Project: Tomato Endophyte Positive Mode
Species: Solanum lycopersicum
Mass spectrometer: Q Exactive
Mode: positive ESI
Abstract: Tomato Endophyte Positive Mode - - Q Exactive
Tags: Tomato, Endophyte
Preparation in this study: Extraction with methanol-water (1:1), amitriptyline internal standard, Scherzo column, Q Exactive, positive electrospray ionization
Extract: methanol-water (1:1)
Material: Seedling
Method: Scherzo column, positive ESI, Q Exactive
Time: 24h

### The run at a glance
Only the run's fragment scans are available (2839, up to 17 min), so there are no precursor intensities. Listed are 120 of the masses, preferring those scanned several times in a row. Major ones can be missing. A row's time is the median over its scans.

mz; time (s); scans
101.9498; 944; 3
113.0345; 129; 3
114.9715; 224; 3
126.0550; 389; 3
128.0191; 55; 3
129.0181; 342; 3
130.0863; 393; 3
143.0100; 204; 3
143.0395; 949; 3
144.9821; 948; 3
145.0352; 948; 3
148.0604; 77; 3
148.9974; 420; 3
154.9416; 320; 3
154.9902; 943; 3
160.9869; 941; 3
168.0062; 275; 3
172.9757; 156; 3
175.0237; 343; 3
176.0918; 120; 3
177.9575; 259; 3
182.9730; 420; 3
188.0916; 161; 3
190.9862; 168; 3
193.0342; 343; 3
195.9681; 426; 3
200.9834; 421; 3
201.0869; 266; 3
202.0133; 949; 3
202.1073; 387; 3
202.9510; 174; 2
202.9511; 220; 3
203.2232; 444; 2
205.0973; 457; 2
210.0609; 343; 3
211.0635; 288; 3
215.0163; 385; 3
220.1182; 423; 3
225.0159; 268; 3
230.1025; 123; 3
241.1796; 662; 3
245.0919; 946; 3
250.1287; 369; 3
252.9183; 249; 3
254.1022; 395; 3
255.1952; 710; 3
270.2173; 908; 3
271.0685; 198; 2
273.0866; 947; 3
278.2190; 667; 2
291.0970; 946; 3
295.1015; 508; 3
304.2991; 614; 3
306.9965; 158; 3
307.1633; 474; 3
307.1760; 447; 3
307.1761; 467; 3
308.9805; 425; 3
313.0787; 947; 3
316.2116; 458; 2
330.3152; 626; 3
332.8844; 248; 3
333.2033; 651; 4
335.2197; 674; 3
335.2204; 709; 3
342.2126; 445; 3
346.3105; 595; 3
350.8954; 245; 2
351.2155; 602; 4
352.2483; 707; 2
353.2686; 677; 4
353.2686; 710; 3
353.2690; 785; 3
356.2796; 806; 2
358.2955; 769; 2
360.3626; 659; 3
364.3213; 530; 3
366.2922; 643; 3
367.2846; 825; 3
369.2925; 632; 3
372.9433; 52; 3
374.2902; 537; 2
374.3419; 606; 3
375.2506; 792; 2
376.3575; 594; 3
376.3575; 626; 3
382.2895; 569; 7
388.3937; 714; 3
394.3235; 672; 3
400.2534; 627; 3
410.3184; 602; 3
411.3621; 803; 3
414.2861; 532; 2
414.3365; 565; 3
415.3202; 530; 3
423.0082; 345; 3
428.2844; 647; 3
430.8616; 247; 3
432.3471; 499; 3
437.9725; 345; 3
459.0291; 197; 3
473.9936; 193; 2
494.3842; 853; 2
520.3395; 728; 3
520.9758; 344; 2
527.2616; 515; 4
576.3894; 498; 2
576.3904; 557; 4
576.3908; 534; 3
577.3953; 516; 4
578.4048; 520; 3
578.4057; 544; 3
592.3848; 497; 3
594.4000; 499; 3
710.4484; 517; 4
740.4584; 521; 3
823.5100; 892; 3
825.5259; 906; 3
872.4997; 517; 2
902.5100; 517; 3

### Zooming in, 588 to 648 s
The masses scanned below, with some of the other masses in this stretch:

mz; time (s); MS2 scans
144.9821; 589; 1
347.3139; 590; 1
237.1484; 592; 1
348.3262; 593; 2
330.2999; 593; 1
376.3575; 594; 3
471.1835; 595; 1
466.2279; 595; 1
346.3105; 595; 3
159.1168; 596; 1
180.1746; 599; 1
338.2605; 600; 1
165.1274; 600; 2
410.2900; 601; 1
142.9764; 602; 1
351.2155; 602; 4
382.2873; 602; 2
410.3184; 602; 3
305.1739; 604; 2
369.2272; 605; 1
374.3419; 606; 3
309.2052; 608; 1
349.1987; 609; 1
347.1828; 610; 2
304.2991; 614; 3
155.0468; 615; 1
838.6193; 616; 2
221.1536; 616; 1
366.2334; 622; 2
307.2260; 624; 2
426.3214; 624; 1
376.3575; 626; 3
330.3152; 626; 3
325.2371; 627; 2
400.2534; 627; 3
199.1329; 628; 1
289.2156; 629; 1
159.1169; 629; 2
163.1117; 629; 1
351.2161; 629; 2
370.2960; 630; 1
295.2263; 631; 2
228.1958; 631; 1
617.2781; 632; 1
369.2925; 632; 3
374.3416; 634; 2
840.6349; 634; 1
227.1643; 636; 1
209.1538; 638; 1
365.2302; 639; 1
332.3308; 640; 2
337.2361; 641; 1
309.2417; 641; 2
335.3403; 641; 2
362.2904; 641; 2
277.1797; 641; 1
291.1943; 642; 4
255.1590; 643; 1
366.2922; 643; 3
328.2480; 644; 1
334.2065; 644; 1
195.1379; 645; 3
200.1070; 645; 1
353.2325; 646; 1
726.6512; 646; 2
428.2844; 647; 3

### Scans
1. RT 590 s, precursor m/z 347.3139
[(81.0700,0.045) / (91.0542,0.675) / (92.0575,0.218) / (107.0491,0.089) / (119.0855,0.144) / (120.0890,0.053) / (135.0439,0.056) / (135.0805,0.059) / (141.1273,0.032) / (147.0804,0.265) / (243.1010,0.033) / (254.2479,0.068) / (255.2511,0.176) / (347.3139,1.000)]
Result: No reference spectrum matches. No formula scored well. By mass alone: 135.0805 C9H11O+, 119.0855 C9H11+, 107.0491 C7H7O+, 91.0542 C7H7+, 81.0700 C6H9+.

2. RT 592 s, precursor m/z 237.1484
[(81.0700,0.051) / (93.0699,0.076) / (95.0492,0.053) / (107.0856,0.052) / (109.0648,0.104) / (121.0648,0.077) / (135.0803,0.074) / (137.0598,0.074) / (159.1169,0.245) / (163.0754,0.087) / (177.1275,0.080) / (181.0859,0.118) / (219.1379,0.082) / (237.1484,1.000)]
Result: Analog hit: 5-(6-Methyl-6-hydroxyheptyl)furan-2(5H)-one | CC(C)(O)CCCCCC1C=CC(=O)O1 | [M+H-H2O]+ | delta +42.0106 | +C2H2O. Ion formula C14H21O3+. The link is tentative.
Peak assignments: 81.0700 = C6H9+ (loss of C8H12O3) | 93.0699 = C7H9+ (loss of C7H12O3) | 95.0492 = C6H7O+ (loss of C8H14O2) | 107.0856 = C8H11+ (loss of C6H10O3) | 109.0648 = C7H9O+ (loss of C7H12O2) | 121.0648 = C8H9O+ (loss of C6H12O2) | 135.0803 = C9H11O+ (loss of C5H10O2) | 137.0598 = C8H9O2+ (loss of C6H12O) | 159.1169 = C12H15+ (loss of C2H6O3) | 163.0754 = C10H11O2+ (loss of C4H10O) | 177.1275 = C12H17O+ (loss of C2H4O2) | 181.0859 = C10H13O3+ (loss of C4H8) | 219.1379 = C14H19O2+ (loss of H2O) | 237.1484 = precursor

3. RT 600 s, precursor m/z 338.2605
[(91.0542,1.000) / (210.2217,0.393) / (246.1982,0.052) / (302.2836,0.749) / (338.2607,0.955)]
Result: Composition C21H37ClN+; not identified further. Confidence 1.00. Class: Benzene and substituted derivatives.
Peak assignments: 91.0542 = C7H7+ | 210.2217 = C14H28N+ (loss of C7H9Cl) | 246.1982 = C14H29ClN+ (loss of C7H8) | 302.2836 = C21H36N+ (loss of HCl) | 338.2607 = precursor

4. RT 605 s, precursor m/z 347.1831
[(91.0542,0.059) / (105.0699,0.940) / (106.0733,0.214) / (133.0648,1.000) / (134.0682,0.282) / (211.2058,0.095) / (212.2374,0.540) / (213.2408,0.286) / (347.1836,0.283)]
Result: Composition C18H28NaO5+; not identified further. Another ion of the same compound would help confirm this. Confidence 0.93.
Peak assignments: 91.0542 = C7H7+ | 105.0699 = C8H9+ | 133.0648 = C9H9O+ | 211.2058 = C14H27O+ (loss of C4HNaO4) | 347.1836 = precursor

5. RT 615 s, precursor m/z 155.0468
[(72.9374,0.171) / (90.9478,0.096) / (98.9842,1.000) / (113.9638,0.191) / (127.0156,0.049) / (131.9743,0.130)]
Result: Best structure, with high confidence: Diethyl hydrogen phosphate, CCOP(=O)(O)OCC (C4H11O4P, [M+H]+). Confidence 0.90.
Peak assignments: 98.9842 = H4O4P+ (loss of C4H8) | 127.0156 = C2H8O4P+ (loss of C2H4)
Ranked candidates for C4H11O4P [M+H]+: 0.90 Diethyl hydrogen phosphate, CCOP(=O)(O)OCC | 0.10 something else

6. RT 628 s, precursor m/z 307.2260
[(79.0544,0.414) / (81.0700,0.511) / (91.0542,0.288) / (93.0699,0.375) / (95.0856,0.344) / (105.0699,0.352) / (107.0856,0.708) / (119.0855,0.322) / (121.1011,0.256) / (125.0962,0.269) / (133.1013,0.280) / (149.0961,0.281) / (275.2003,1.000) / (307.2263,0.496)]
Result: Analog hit: FA 18:2;O3 | [M+H-2H2O]+ | delta +14.0157 | +CH2. Ion formula C19H31O3+. Reads as one more CH2 (methylated form or homolog).
Peak assignments: 79.0544 = C6H7+ | 81.0700 = C6H9+ | 91.0542 = C7H7+ | 93.0699 = C7H9+ | 95.0856 = C7H11+ | 105.0699 = C8H9+ | 107.0856 = C8H11+ | 119.0855 = C9H11+ (loss of C10H20O3) | 121.1011 = C9H13+ (loss of C10H18O3) | 125.0962 = C8H13O+ (loss of C11H18O2) | 133.1013 = C10H13+ (loss of C9H18O3) | 149.0961 = C10H13O+ (loss of C9H18O2) | 275.2003 = C18H27O2+ (loss of CH4O) | 307.2263 = precursor

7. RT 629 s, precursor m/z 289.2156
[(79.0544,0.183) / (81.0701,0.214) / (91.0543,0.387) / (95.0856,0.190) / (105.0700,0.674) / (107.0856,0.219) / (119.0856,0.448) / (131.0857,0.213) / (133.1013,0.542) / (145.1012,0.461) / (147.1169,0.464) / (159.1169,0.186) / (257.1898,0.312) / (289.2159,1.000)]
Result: Composition C19H29O2+; not identified further. Confidence 1.00.
Peak assignments: 79.0544 = C6H7+ | 81.0701 = C6H9+ | 91.0543 = C7H7+ (loss of C12H22O2) | 95.0856 = C7H11+ (loss of C12H18O2) | 105.0700 = C8H9+ (loss of C11H20O2) | 107.0856 = C8H11+ (loss of C11H18O2) | 119.0856 = C9H11+ (loss of C10H18O2) | 131.0857 = C10H11+ (loss of C9H18O2) | 133.1013 = C10H13+ (loss of C9H16O2) | 145.1012 = C11H13+ (loss of C8H16O2) | 147.1169 = C11H15+ (loss of C8H14O2) | 159.1169 = C12H15+ (loss of C7H14O2) | 257.1898 = C18H25O+ (loss of CH4O) | 289.2159 = precursor

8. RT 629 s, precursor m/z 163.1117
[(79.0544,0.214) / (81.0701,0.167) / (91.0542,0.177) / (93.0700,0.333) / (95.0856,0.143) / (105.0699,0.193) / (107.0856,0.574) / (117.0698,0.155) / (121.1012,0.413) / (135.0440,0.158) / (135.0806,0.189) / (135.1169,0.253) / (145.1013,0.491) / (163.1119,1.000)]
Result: Composition C11H15O+; not identified further. Confidence 1.00.
Peak assignments: 79.0544 = C6H7+ (loss of C5H8O) | 81.0701 = C6H9+ (loss of C5H6O) | 91.0542 = C7H7+ (loss of C4H8O) | 93.0700 = C7H9+ (loss of C4H6O) | 95.0856 = C7H11+ (loss of C4H4O) | 105.0699 = C8H9+ (loss of C3H6O) | 107.0856 = C8H11+ (loss of C3H4O) | 117.0698 = C9H9+ (loss of C2H6O) | 121.1012 = C9H13+ (loss of C2H2O) | 135.0806 = C9H11O+ (loss of C2H4) | 135.1169 = C10H15+ (loss of CO) | 145.1013 = C11H13+ (loss of H2O) | 163.1119 = precursor

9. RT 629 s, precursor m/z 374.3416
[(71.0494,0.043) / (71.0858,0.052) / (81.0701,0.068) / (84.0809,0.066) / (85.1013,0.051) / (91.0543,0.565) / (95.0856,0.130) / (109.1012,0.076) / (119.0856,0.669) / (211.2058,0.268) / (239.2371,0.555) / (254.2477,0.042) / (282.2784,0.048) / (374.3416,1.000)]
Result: Composition C25H44NO+; not identified further. Confidence 0.96.
Peak assignments: 71.0494 = C4H7O+ | 71.0858 = C5H11+ | 81.0701 = C6H9+ | 84.0809 = C5H10N+ | 85.1013 = C6H13+ | 91.0543 = C7H7+ | 95.0856 = C7H11+ | 109.1012 = C8H13+ | 119.0856 = C9H11+ | 211.2058 = C14H27O+ (loss of C11H17N) | 239.2371 = C16H31O+ (loss of C9H13N) | 254.2477 = C16H32NO+ (loss of C9H12) | 282.2784 = C18H36NO+ (loss of C7H8) | 374.3416 = precursor

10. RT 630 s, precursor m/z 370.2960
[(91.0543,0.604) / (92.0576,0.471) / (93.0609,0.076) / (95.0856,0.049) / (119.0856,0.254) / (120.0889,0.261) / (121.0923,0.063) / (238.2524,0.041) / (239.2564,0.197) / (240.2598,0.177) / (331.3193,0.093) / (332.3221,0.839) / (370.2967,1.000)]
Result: Ion formula probably C21H40NO4+. This spectrum alone may not be enough to confirm it.

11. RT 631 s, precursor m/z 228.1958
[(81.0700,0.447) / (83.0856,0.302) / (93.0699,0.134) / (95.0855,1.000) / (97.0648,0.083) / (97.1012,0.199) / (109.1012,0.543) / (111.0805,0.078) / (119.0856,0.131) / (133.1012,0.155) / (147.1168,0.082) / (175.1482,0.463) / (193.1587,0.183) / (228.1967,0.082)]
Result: Composition C13H26NO2+; not identified further. Confidence 1.00.
Peak assignments: 81.0700 = C6H9+ (loss of C7H17NO2) | 83.0856 = C6H11+ (loss of C7H15NO2) | 93.0699 = C7H9+ | 95.0855 = C7H11+ (loss of C6H15NO2) | 97.0648 = C6H9O+ (loss of C7H17NO) | 97.1012 = C7H13+ (loss of C6H13NO2) | 109.1012 = C8H13+ (loss of C5H13NO2) | 111.0805 = C7H11O+ (loss of C6H15NO) | 119.0856 = C9H11+ | 133.1012 = C10H13+ | 147.1168 = C11H15+ | 175.1482 = C13H19+ (loss of 2 H2O + NH3) | 193.1587 = C13H21O+ (loss of H2O + NH3) | 228.1967 = precursor

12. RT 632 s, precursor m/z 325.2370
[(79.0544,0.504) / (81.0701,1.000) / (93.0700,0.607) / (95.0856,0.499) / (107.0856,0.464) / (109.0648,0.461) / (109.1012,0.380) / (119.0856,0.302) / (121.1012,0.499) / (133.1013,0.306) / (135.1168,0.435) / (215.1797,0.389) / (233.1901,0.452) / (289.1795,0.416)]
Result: Composition C19H33O4+; not identified further. Confidence 1.00.
Peak assignments: 79.0544 = C6H7+ | 81.0701 = C6H9+ | 93.0700 = C7H9+ | 95.0856 = C7H11+ | 107.0856 = C8H11+ | 109.0648 = C7H9O+ | 109.1012 = C8H13+ | 119.0856 = C9H11+ | 121.1012 = C9H13+ | 133.1013 = C10H13+ (loss of C9H20O4) | 135.1168 = C10H15+ (loss of C9H18O4) | 215.1797 = C16H23+ | 233.1901 = C16H25O+ (loss of C3H8O3)

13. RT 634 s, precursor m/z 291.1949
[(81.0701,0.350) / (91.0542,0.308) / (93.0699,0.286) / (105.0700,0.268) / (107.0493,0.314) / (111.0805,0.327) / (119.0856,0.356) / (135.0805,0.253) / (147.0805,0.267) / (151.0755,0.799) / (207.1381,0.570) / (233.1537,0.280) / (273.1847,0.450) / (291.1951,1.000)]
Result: Level 3: related to the [M+H-2H2O]+ ion of Dihydroartemisinin, CC1CCC2C(C)C(O)OC3OC4(C)CCC1C32OO4, with +C3H6 (+42.0470 Da). That gives C18H27O3+. The formula is firmer than the structure.
Peak assignments: 81.0701 = C6H9+ | 91.0542 = C7H7+ | 93.0699 = C7H9+ (loss of C11H18O3) | 105.0700 = C8H9+ (loss of C10H18O3) | 119.0856 = C9H11+ (loss of C9H16O3) | 135.0805 = C9H11O+ (loss of C9H16O2) | 147.0805 = C10H11O+ (loss of C8H16O2) | 151.0755 = C9H11O2+ (loss of C9H16O) | 233.1537 = C15H21O2+ (loss of C3H6O) | 273.1847 = C18H25O2+ (loss of H2O) | 291.1951 = precursor

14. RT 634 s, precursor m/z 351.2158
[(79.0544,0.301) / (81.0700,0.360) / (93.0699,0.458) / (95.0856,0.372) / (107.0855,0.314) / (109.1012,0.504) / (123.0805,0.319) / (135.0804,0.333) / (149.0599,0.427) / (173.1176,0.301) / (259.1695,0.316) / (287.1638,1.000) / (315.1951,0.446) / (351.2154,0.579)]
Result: Composition C20H31O5+; not identified further. Confidence 1.00.
Peak assignments: 79.0544 = C6H7+ | 81.0700 = C6H9+ | 93.0699 = C7H9+ | 95.0856 = C7H11+ | 107.0855 = C8H11+ | 109.1012 = C8H13+ | 123.0805 = C8H11O+ | 135.0804 = C9H11O+ | 149.0599 = C9H9O2+ | 173.1176 = C9H17O3+ (loss of C11H14O2) | 259.1695 = C17H23O2+ (loss of C3H8O3) | 287.1638 = C18H23O3+ | 315.1951 = C20H27O3+ (loss of 2 H2O) | 351.2154 = precursor

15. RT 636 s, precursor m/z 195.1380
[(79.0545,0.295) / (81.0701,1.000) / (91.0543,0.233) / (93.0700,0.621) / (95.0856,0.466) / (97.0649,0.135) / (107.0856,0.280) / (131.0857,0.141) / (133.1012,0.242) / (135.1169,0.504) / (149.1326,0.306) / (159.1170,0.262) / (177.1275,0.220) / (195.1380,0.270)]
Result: Composition C12H19O2+; not identified further. Confidence 1.00.
Peak assignments: 79.0545 = C6H7+ (loss of C6H12O2) | 81.0701 = C6H9+ (loss of C6H10O2) | 91.0543 = C7H7+ (loss of C5H12O2) | 93.0700 = C7H9+ (loss of C5H10O2) | 95.0856 = C7H11+ (loss of C5H8O2) | 97.0649 = C6H9O+ (loss of C6H10O) | 107.0856 = C8H11+ (loss of C4H8O2) | 131.0857 = C10H11+ | 133.1012 = C10H13+ (loss of C2H6O2) | 135.1169 = C10H15+ (loss of C2H4O2) | 149.1326 = C11H17+ (loss of CH2O2) | 159.1170 = C12H15+ (loss of 2 H2O) | 177.1275 = C12H17O+ (loss of H2O) | 195.1380 = precursor

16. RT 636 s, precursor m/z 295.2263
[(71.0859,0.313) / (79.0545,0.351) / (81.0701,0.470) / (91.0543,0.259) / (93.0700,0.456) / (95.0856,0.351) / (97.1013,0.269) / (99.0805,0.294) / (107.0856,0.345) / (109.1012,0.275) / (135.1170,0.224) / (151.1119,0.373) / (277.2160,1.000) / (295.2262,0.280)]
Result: Composition C18H31O3+; not identified further. Confidence 1.00.
Peak assignments: 71.0859 = C5H11+ | 79.0545 = C6H7+ | 81.0701 = C6H9+ | 91.0543 = C7H7+ | 93.0700 = C7H9+ | 95.0856 = C7H11+ | 97.1013 = C7H13+ (loss of C11H18O3) | 99.0805 = C6H11O+ (loss of C12H20O2) | 107.0856 = C8H11+ (loss of C10H20O3) | 109.1012 = C8H13+ (loss of C10H18O3) | 135.1170 = C10H15+ (loss of C8H16O3) | 151.1119 = C10H15O+ (loss of C8H16O2) | 277.2160 = C18H29O2+ (loss of H2O) | 295.2262 = precursor

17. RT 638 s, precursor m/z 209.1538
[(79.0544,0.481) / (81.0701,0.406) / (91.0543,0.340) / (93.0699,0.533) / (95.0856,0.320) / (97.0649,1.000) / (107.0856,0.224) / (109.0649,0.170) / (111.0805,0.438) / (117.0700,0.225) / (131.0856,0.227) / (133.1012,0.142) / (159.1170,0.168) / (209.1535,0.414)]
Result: Composition C13H21O2+; not identified further. Confidence 1.00.
Peak assignments: 79.0544 = C6H7+ (loss of C7H14O2) | 81.0701 = C6H9+ (loss of C7H12O2) | 91.0543 = C7H7+ (loss of C6H14O2) | 93.0699 = C7H9+ (loss of C6H12O2) | 95.0856 = C7H11+ (loss of C6H10O2) | 97.0649 = C6H9O+ (loss of C7H12O) | 107.0856 = C8H11+ (loss of C5H10O2) | 109.0649 = C7H9O+ (loss of C6H12O) | 111.0805 = C7H11O+ (loss of C6H10O) | 131.0856 = C10H11+ | 133.1012 = C10H13+ (loss of C3H8O2) | 159.1170 = C12H15+ | 209.1535 = precursor

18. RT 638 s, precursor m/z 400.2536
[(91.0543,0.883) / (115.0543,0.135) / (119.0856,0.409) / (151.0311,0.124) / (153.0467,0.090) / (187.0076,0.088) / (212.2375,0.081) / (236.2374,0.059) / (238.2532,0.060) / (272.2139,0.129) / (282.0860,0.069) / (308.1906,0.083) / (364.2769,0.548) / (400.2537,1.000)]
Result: Ion C23H40Cl2N+, likely [M+H]+ of C23H39Cl2N; structure open. Confidence 0.70.
Peak assignments: 91.0543 = C7H7+ | 119.0856 = C9H11+ | 151.0311 = C9H8Cl+ | 153.0467 = C9H10Cl+ | 187.0076 = C9H9Cl2+ | 212.2375 = C14H30N+ (loss of C9H10Cl2) | 236.2374 = C16H30N+ (loss of C7H10Cl2) | 238.2532 = C16H32N+ (loss of C7H8Cl2) | 272.2139 = C16H31ClN+ (loss of C7H9Cl) | 308.1906 = C16H32Cl2N+ (loss of C7H8) | 364.2769 = C23H39ClN+ (loss of HCl) | 400.2537 = precursor

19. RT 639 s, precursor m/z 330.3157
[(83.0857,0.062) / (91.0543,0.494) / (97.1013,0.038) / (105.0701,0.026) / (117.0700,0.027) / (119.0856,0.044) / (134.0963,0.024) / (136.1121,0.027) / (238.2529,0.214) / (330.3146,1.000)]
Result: Composition C23H40N+; not identified further. Confidence 1.00.
Peak assignments: 83.0857 = C6H11+ | 91.0543 = C7H7+ | 97.1013 = C7H13+ | 105.0701 = C8H9+ | 117.0700 = C9H9+ | 119.0856 = C9H11+ | 134.0963 = C9H12N+ (loss of C14H28) | 136.1121 = C9H14N+ (loss of C14H26) | 238.2529 = C16H32N+ (loss of C7H8) | 330.3146 = precursor

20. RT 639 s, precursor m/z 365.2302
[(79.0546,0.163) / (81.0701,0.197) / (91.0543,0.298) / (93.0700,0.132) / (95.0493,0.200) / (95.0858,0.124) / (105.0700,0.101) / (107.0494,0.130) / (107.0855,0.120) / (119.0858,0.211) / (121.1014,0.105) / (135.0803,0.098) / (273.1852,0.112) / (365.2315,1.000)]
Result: Formula only (level 4): C21H32O5, [M+H]+.
Peak assignments: 79.0546 = C6H7+ | 81.0701 = C6H9+ | 91.0543 = C7H7+ | 93.0700 = C7H9+ | 95.0493 = C6H7O+ | 95.0858 = C7H11+ | 105.0700 = C8H9+ | 107.0494 = C7H7O+ | 107.0855 = C8H11+ | 119.0858 = C9H11+ | 121.1014 = C9H13+ | 135.0803 = C9H11O+ | 273.1852 = C18H25O2+ (loss of C3H8O3) | 365.2315 = precursor

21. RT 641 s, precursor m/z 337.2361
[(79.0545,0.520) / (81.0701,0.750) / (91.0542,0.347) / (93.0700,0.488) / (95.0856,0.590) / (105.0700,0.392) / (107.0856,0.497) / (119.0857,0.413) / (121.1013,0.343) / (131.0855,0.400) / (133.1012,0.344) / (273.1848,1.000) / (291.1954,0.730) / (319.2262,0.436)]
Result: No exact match. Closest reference: FA 18:3;O2 ([M+H-H2O]+ 293.2111), shifted by +44.0262 (+C2H4O). Ion formula C20H33O4+. The link is tentative.
Peak assignments: 79.0545 = C6H7+ | 81.0701 = C6H9+ | 91.0542 = C7H7+ | 93.0700 = C7H9+ | 95.0856 = C7H11+ | 105.0700 = C8H9+ | 107.0856 = C8H11+ | 119.0857 = C9H11+ | 121.1013 = C9H13+ | 131.0855 = C10H11+ | 133.1012 = C10H13+ | 319.2262 = C20H31O3+ (loss of H2O)

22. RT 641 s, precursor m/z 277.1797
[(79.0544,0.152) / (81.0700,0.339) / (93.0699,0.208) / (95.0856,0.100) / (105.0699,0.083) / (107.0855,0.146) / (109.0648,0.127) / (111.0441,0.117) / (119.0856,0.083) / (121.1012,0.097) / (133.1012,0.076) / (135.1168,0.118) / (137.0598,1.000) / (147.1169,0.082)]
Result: Composition C17H25O3+; not identified further. Confidence 1.00.
Peak assignments: 79.0544 = C6H7+ (loss of C11H18O3) | 81.0700 = C6H9+ (loss of C11H16O3) | 93.0699 = C7H9+ (loss of C10H16O3) | 95.0856 = C7H11+ (loss of C10H14O3) | 105.0699 = C8H9+ (loss of C9H16O3) | 107.0855 = C8H11+ (loss of C9H14O3) | 109.0648 = C7H9O+ (loss of C10H16O2) | 111.0441 = C6H7O2+ (loss of C11H18O) | 119.0856 = C9H11+ (loss of C8H14O3) | 121.1012 = C9H13+ (loss of C8H12O3) | 133.1012 = C10H13+ (loss of C7H12O3) | 135.1168 = C10H15+ (loss of C7H10O3) | 137.0598 = C8H9O2+ (loss of C9H16O) | 147.1169 = C11H15+ (loss of C6H10O3)

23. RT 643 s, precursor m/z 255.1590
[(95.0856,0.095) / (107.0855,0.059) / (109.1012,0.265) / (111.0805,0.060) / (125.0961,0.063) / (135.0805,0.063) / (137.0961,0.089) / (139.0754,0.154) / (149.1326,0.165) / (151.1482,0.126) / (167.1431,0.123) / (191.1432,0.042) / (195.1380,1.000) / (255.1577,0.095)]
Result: Composition C14H23O4+; not identified further. Confidence 0.99.
Peak assignments: 95.0856 = C7H11+ (loss of C7H12O4) | 107.0855 = C8H11+ (loss of C6H12O4) | 109.1012 = C8H13+ (loss of C6H10O4) | 111.0805 = C7H11O+ (loss of C7H12O3) | 125.0961 = C8H13O+ (loss of C6H10O3) | 135.0805 = C9H11O+ (loss of C5H12O3) | 137.0961 = C9H13O+ (loss of C5H10O3) | 139.0754 = C8H11O2+ (loss of C6H12O2) | 149.1326 = C11H17+ (loss of C3H6O4) | 151.1482 = C11H19+ (loss of C3H4O4) | 167.1431 = C11H19O+ (loss of C3H4O3) | 191.1432 = C13H19O+ (loss of CH2O2 + H2O) | 195.1380 = C12H19O2+ (loss of C2H4O2) | 255.1577 = precursor

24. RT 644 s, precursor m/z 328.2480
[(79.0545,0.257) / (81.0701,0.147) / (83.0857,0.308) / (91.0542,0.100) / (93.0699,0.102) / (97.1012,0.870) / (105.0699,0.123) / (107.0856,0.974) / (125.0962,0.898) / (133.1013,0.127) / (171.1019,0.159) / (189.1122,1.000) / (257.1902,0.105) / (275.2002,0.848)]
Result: Composition C18H34NO4+; not identified further. Confidence 1.00.
Peak assignments: 79.0545 = C6H7+ | 81.0701 = C6H9+ | 83.0857 = C6H11+ | 91.0542 = C7H7+ | 93.0699 = C7H9+ | 97.1012 = C7H13+ | 105.0699 = C8H9+ | 107.0856 = C8H11+ | 125.0962 = C8H13O+ | 133.1013 = C10H13+ | 171.1019 = C9H15O3+ (loss of C9H19NO) | 189.1122 = C9H17O4+ (loss of C9H17N) | 257.1902 = C18H25O+ | 275.2002 = C18H27O2+ (loss of 2 H2O + NH3)

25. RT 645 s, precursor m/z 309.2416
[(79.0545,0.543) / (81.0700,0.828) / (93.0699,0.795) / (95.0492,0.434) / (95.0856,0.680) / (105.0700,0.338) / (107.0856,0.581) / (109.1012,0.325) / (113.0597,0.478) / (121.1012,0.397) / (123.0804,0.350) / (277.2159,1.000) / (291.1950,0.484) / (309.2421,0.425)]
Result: Level 3: related to FA 18:3;O, with +CH2 (+14.0157 Da). Formula C19H32O3, [M+H]+. Suggests one more CH2 (methylated form or homolog). The scaffold is a hypothesis.
Peak assignments: 79.0545 = C6H7+ | 81.0700 = C6H9+ | 93.0699 = C7H9+ | 95.0492 = C6H7O+ | 95.0856 = C7H11+ | 105.0700 = C8H9+ | 107.0856 = C8H11+ | 109.1012 = C8H13+ | 121.1012 = C9H13+ (loss of C10H20O3) | 123.0804 = C8H11O+ (loss of C11H22O2) | 277.2159 = C18H29O2+ (loss of CH4O) | 309.2421 = precursor

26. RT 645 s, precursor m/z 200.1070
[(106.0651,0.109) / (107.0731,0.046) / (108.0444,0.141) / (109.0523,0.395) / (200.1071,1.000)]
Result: Ion C13H14NO+, likely [M+H]+ of C13H13NO; structure open. Confidence 1.00.
Peak assignments: 106.0651 = C7H8N+ (loss of C6H6O) | 107.0731 = C7H9N+• | 108.0444 = C6H6NO+ (loss of C7H8) | 109.0523 = C6H7NO+• | 200.1071 = precursor

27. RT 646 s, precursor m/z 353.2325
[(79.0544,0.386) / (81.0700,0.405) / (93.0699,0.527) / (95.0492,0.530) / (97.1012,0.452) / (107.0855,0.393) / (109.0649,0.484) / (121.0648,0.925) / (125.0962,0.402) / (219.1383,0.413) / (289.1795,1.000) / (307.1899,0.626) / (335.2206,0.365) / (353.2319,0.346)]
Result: Composition C20H33O5+; not identified further. Confidence 1.00.
Peak assignments: 79.0544 = C6H7+ | 81.0700 = C6H9+ | 93.0699 = C7H9+ | 95.0492 = C6H7O+ | 97.1012 = C7H13+ | 107.0855 = C8H11+ | 109.0649 = C7H9O+ | 121.0648 = C8H9O+ | 125.0962 = C8H13O+ | 219.1383 = C14H19O2+ (loss of C6H14O3) | 289.1795 = C18H25O3+ | 307.1899 = C18H27O4+ (loss of C2H6O) | 335.2206 = C20H31O4+ (loss of H2O) | 353.2319 = precursor

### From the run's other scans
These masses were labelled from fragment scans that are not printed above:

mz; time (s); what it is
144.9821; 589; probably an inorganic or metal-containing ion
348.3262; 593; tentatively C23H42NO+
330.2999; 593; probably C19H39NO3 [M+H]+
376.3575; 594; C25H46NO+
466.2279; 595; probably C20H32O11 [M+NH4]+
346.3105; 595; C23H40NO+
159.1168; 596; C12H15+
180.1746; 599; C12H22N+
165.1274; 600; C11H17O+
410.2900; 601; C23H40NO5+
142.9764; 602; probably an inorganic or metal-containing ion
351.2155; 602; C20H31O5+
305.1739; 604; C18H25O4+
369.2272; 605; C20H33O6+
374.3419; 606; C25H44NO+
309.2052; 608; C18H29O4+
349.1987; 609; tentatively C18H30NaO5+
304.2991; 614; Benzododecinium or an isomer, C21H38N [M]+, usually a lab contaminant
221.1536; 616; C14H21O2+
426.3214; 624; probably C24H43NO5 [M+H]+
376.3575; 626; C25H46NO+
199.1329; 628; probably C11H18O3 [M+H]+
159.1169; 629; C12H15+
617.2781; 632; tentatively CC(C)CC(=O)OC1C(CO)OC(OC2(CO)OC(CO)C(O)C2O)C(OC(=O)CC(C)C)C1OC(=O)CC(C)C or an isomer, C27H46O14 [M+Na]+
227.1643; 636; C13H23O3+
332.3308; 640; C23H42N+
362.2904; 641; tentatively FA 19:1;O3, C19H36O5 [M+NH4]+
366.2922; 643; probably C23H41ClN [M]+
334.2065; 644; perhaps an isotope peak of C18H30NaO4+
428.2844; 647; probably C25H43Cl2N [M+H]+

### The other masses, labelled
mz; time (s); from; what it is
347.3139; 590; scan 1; unlabelled
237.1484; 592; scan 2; C14H21O3+
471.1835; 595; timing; probably [M+Na]+ of the molecule that gives 466.2279 (C20H32O11)
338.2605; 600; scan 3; C21H37ClN+
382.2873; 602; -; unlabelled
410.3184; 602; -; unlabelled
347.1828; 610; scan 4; probably C18H28NaO5+
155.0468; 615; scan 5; Diethyl hydrogen phosphate, C4H11O4P [M+H]+, usually a lab contaminant
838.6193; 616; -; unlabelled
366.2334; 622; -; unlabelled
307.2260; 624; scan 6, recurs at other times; C19H31O3+ (perhaps background, or a peak's tail)
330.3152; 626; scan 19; C23H40N+
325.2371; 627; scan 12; C19H33O4+
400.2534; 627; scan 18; probably C23H39Cl2N [M+H]+
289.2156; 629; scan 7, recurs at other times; C19H29O2+ (perhaps background, or a peak's tail)
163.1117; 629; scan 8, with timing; probably [M+H-2H2O]+ of the molecule that gives 199.1329 (C11H18O3)
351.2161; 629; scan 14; C20H31O5+
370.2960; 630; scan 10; tentatively C21H40NO4+
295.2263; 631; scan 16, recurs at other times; C18H31O3+ (perhaps background, or a peak's tail)
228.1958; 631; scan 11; C13H26NO2+
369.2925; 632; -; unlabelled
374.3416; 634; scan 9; C25H44NO+
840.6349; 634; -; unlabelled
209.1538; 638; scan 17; C13H21O2+
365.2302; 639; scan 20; probably C21H32O5 [M+H]+
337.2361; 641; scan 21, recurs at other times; C20H33O4+ (perhaps background, or a peak's tail)
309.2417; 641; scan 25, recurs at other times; probably C19H32O3 [M+H]+ (perhaps background, or a peak's tail)
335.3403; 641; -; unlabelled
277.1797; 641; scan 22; C17H25O3+
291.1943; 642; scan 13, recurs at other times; C18H27O3+ (perhaps background, or a peak's tail)
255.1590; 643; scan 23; C14H23O4+
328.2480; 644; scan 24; C18H34NO4+
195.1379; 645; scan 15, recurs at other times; C12H19O2+ (perhaps background, or a peak's tail)
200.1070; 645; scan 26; probably C13H13NO [M+H]+
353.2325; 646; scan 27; C20H33O5+
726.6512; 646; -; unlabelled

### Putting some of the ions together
- At 595 s, 2 masses probably come from one molecule, C20H32O11: 466.2279 [M+NH4]+ and 471.1835 [M+Na]+.
- At 628 s, 2 masses probably come from one molecule, C11H18O3: 199.1329 [M+H]+ and 163.1117 [M+H-2H2O]+.